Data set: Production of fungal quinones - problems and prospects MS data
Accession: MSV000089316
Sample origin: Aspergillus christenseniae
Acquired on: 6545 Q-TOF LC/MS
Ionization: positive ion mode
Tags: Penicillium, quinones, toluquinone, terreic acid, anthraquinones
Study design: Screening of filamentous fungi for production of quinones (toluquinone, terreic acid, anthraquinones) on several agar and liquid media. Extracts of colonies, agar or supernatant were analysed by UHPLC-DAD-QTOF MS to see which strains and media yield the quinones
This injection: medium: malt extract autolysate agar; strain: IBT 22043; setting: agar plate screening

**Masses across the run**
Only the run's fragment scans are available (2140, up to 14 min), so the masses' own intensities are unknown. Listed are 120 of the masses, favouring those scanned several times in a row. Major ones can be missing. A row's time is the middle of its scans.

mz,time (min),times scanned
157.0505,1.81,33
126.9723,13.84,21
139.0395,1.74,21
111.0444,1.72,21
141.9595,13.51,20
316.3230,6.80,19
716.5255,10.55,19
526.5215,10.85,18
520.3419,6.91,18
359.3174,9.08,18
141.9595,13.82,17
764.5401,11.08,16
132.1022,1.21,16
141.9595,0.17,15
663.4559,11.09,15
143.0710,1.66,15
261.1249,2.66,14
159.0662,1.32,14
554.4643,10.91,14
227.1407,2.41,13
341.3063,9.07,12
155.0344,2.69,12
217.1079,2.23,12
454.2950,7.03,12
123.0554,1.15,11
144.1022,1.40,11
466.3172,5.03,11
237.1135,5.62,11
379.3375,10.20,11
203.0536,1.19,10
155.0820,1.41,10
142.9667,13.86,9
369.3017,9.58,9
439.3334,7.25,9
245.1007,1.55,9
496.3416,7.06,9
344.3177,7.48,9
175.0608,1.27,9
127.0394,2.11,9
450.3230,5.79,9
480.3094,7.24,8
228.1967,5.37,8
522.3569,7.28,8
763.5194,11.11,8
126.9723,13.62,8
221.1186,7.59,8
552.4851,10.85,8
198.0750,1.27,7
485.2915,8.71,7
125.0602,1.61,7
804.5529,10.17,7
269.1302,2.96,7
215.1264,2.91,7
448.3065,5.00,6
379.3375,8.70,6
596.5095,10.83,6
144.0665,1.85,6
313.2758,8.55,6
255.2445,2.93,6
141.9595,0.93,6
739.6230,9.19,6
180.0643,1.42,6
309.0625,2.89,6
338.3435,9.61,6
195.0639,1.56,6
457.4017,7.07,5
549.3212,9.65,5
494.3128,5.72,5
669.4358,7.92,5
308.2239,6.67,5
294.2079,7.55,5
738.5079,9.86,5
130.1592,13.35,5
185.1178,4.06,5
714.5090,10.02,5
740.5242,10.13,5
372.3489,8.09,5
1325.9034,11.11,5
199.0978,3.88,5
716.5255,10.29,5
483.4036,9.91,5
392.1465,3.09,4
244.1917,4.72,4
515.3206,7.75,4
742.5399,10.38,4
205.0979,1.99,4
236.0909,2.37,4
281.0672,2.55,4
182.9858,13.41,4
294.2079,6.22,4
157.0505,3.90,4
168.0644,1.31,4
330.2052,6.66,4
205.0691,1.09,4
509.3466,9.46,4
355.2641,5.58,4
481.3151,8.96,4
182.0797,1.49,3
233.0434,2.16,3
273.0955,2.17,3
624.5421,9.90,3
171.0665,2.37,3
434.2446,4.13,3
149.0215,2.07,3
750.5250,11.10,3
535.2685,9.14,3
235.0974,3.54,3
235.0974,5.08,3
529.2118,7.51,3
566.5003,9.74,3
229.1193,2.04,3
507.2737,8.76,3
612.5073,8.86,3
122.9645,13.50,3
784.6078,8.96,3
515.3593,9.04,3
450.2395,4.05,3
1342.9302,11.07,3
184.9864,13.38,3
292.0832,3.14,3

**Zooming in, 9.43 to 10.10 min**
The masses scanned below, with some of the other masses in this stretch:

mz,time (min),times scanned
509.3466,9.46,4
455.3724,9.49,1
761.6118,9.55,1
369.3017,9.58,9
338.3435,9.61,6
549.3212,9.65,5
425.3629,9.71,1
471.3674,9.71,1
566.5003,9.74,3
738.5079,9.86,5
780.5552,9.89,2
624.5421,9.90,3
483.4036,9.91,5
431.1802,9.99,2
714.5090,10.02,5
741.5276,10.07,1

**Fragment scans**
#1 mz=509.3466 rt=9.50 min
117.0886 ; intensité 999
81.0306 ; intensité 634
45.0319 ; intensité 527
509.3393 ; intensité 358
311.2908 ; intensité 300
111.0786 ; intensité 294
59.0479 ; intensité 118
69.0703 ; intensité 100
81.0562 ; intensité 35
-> Fragments with one fitting formula: 69.0703 C5H9+, 59.0479 C3H7O+.

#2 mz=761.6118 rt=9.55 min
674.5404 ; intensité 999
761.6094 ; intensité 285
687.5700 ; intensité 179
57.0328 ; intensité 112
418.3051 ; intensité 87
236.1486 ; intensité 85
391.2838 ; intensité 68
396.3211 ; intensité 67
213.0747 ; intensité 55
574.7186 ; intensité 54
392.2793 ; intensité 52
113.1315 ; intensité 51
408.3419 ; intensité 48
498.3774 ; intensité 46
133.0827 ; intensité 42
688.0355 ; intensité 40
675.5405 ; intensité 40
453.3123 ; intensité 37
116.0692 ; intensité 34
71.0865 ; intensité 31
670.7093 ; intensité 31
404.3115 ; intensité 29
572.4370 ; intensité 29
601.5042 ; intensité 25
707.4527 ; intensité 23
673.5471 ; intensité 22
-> Fragments with one fitting formula: 113.1315 C8H17+, 57.0328 C3H5O+.

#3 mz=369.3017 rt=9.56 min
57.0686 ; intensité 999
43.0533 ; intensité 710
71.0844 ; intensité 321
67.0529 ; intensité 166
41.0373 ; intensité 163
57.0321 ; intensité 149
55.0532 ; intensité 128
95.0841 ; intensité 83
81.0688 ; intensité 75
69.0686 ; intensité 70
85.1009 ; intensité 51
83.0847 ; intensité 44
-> Ion formula C22H41O4+; adduct and structure open.
Assigned peaks:
41.0373: C3H5+
43.0533: C3H7+
55.0532: C4H7+
57.0686: C4H9+
67.0529: C5H7+
69.0686: C5H9+
71.0844: C5H11+
81.0688: C6H9+
83.0847: C6H11+
85.1009: C6H13+
95.0841: C7H11+

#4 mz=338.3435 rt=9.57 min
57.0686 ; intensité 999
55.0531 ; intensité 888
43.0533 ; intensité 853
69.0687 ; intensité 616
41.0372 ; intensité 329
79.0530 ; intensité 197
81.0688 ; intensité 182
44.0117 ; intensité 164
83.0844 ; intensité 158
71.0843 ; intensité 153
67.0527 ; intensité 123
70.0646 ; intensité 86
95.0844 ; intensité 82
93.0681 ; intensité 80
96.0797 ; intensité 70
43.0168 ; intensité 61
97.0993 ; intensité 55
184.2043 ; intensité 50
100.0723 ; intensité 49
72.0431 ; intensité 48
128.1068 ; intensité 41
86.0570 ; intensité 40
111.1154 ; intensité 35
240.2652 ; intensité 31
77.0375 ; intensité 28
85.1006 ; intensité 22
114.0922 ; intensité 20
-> Ion formula C22H44NO+; adduct and structure open. Class: Fatty Acyls.
Assigned peaks:
43.0168: C2H3O+
43.0533: C3H7+
55.0531: C4H7+
57.0686: C4H9+
69.0687: C5H9+
70.0646: C4H8N+
71.0843: C5H11+
72.0431: C3H6NO+
79.0530: C6H7+
81.0688: C6H9+
83.0844: C6H11+
95.0844: C7H11+
96.0797: C6H10N+
128.1068: C7H14NO+
184.2043: C12H26N+

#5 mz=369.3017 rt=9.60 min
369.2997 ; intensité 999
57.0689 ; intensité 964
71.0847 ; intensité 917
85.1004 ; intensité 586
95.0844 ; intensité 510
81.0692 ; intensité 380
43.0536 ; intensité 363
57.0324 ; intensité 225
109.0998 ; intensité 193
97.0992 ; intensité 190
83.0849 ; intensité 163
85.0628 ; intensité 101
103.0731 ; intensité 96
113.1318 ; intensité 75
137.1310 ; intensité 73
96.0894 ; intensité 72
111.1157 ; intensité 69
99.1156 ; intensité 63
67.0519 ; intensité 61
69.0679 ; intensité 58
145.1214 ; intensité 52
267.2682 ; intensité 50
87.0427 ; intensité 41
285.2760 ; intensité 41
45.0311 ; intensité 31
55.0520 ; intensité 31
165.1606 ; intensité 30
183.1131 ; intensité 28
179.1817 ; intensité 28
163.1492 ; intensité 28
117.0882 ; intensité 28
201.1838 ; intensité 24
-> Ion formula C22H41O4+; adduct and structure open.
Assigned peaks:
43.0536: C3H7+
57.0324: C3H5O+
57.0689: C4H9+
71.0847: C5H11+
81.0692: C6H9+
83.0849: C6H11+
85.1004: C6H13+
87.0427: C4H7O2+
95.0844: C7H11+
99.1156: C7H15+
109.0998: C8H13+
111.1157: C8H15+
113.1318: C8H17+
137.1310: C10H17+
145.1214: C8H17O2+
285.2760: C18H37O2+ (loss of C4H4O2)
369.2997: precursor
Chance of each structure for C22H40O4 [M+H]+:
[(3S)-2-oxooxolan-3-yl] octadecanoate, CCCCCCCCCCCCCCCCCC(=O)OC1CCOC1=O: 0.10
not listed: 0.90

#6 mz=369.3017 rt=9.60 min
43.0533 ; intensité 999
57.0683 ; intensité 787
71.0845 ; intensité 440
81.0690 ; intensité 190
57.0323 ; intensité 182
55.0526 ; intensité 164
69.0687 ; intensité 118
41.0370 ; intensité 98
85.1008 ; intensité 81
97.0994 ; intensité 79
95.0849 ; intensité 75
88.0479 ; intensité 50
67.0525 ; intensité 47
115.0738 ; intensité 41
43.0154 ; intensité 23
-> Ion formula C22H41O4+; adduct and structure open.
Assigned peaks:
43.0533: C3H7+
57.0323: C3H5O+
69.0687: C5H9+
71.0845: C5H11+
81.0690: C6H9+
85.1008: C6H13+
95.0849: C7H11+
115.0738: C6H11O2+

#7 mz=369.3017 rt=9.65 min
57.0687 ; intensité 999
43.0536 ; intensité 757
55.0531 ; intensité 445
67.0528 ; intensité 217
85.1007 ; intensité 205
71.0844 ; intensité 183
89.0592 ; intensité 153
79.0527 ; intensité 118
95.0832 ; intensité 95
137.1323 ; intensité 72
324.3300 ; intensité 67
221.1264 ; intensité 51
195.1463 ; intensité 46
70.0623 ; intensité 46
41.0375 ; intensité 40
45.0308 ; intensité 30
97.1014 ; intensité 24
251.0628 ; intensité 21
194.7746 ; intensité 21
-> Ion formula C22H41O4+; adduct and structure open.
Assigned peaks:
41.0375: C3H5+
43.0536: C3H7+
55.0531: C4H7+
57.0687: C4H9+
71.0844: C5H11+
85.1007: C6H13+
137.1323: C10H17+

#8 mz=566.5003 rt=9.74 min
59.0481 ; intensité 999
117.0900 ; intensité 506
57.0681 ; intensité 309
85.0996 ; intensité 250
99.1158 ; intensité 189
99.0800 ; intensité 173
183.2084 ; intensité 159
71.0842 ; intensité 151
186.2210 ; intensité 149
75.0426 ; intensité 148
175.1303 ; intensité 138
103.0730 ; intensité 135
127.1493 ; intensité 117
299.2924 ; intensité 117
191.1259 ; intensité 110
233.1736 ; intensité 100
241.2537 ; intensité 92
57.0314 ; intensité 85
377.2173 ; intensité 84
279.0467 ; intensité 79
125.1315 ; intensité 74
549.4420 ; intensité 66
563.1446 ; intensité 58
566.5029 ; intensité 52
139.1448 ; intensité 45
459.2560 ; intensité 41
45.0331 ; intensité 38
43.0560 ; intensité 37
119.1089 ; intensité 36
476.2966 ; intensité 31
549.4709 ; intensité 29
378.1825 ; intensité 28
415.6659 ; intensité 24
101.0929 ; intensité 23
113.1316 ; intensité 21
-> Fragments with one fitting formula: 125.1315 C9H17+, 99.1158 C7H15+, 99.0800 C6H11O+, 59.0481 C3H7O+.

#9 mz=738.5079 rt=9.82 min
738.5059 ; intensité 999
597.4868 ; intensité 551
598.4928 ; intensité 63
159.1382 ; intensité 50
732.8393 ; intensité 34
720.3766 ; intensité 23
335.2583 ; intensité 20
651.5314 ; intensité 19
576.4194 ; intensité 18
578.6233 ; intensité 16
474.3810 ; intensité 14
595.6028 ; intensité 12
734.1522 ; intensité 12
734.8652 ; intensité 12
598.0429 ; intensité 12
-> [M+H]+ of PE 36:5, C41H72NO8P (rule-based lipid annotation).
Assigned peaks:
597.4868: C39H65O4+
738.5059: precursor

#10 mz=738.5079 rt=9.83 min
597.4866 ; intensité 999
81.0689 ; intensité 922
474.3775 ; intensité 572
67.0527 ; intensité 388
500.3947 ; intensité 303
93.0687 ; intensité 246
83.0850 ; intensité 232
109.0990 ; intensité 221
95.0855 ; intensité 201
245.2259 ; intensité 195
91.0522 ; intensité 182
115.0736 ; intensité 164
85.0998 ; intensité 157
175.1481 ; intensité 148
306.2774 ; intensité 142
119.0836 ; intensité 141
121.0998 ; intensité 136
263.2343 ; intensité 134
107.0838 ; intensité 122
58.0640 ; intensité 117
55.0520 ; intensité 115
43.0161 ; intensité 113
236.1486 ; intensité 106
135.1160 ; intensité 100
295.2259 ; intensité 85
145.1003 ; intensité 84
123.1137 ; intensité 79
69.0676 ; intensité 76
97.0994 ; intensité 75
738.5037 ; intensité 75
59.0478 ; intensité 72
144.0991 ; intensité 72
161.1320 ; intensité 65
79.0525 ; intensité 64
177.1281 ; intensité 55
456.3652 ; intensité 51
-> [M+H]+ of PE 36:5, C41H72NO8P (rule-based lipid annotation).
Assigned peaks:
58.0640: C3H8N+
59.0478: C3H7O+
81.0689: C6H9+
83.0850: C6H11+
85.0998: C6H13+
93.0687: C7H9+
95.0855: C7H11+
121.0998: C9H13+
135.1160: C10H15+
145.1003: C11H13+
161.1320: C12H17+
236.1486: C10H22NO5+
245.2259: C18H29+
263.2343: C18H31O+
295.2259: C18H31O3+
306.2774: C20H36NO+
456.3652: C26H50NO5+
597.4866: C39H65O4+
738.5037: precursor

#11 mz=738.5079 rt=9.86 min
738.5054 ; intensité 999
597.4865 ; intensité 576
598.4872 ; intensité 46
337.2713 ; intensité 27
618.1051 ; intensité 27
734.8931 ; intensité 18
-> Level 3: PE 36:5 | C41H72NO8P | [M+H]+. Sum composition; the individual chains are not resolved.
Assigned peaks:
337.2713: C21H37O3+
597.4865: C39H65O4+
738.5054: precursor

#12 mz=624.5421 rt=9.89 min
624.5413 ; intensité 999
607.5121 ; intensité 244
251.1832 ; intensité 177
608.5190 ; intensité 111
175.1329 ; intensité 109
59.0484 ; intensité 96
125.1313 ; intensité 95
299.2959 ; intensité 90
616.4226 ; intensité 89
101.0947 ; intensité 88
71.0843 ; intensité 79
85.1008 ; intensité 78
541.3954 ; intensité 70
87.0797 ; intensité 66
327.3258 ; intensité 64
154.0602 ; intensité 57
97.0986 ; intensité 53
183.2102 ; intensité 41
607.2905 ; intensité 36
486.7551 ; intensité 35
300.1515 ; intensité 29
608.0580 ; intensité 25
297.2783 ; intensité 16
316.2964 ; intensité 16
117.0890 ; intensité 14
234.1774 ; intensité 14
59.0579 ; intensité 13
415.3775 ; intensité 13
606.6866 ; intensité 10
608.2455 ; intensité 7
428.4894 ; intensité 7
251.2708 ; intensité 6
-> Fragments with one fitting formula: 125.1313 C9H17+, 85.1008 C6H13+, 71.0843 C5H11+, 59.0484 C3H7O+.

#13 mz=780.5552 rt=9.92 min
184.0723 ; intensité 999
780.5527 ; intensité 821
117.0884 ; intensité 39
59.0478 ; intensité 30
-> phosphatidylcholine; PC 36:5; C44H78NO8P; [M+H]+.
Assigned peaks:
184.0723: C5H15NO4P+
780.5527: precursor

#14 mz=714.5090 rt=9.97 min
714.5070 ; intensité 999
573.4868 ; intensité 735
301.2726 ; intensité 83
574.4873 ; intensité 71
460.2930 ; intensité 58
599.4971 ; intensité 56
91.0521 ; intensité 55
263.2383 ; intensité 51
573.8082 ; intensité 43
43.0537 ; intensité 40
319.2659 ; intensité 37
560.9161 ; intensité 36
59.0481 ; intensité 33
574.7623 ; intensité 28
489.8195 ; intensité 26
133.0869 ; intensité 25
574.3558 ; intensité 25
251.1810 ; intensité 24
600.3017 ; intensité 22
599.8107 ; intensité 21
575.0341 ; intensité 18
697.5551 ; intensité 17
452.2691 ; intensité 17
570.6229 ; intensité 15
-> Level 3: PE 34:3 | C39H72NO8P | [M+H]+.
Assigned peaks:
43.0537: C3H7+
59.0481: C3H7O+
301.2726: C18H37O3+
573.4868: C37H65O4+
714.5070: precursor

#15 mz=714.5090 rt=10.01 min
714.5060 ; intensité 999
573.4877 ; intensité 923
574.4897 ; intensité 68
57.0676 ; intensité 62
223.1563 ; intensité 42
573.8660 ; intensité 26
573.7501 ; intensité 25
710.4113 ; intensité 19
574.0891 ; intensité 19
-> Lipid: PE 34:3 (C39H72NO8P, [M+H]+).

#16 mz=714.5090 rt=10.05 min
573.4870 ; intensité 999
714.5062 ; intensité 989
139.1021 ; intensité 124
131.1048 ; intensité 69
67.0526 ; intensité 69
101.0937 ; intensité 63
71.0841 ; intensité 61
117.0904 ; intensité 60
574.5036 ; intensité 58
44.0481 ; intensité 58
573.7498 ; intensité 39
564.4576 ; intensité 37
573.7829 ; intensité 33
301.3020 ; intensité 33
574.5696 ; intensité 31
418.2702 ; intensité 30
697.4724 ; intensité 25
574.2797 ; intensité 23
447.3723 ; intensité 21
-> PE 34:3, C39H72NO8P, [M+H]+; phosphatidylethanolamine by its class-specific fragments.
Assigned peaks:
71.0841: C5H11+
117.0904: C6H13O2+
573.4870: C37H65O4+
714.5062: precursor

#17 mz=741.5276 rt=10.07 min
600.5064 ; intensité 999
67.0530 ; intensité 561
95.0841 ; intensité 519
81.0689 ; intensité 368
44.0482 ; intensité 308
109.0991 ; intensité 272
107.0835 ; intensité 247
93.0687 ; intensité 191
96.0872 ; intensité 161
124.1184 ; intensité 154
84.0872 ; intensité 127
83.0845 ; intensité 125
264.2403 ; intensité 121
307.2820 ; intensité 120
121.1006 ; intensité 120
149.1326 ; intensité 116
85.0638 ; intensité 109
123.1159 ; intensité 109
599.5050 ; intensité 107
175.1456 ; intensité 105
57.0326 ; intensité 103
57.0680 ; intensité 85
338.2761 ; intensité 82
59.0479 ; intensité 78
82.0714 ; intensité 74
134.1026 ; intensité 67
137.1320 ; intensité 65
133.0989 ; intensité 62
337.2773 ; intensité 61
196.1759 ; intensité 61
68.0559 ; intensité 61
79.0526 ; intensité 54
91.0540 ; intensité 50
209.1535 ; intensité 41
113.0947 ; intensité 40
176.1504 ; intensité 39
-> Likely the lipid PE 36:4 (C41H74NO8P, [M+H]+). The selected precursor is its M+1 isotope peak.

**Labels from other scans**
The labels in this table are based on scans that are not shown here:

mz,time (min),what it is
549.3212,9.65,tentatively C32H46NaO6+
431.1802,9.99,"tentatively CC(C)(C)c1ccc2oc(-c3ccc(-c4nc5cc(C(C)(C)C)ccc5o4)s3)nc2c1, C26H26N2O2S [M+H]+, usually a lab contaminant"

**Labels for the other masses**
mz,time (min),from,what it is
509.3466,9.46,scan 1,no label
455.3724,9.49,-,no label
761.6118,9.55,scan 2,no label
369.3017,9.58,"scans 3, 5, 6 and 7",C22H41O4+
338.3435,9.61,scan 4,C22H44NO+
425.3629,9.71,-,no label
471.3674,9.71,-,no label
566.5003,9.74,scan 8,no label
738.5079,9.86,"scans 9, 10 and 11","PE 36:5, C41H72NO8P [M+H]+"
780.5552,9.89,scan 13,"PC 36:5, C44H78NO8P [M+H]+"
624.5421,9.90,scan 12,no label
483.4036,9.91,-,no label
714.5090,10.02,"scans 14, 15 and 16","PE 34:3, C39H72NO8P [M+H]+"
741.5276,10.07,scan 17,perhaps an isotope peak of C41H75NO8P+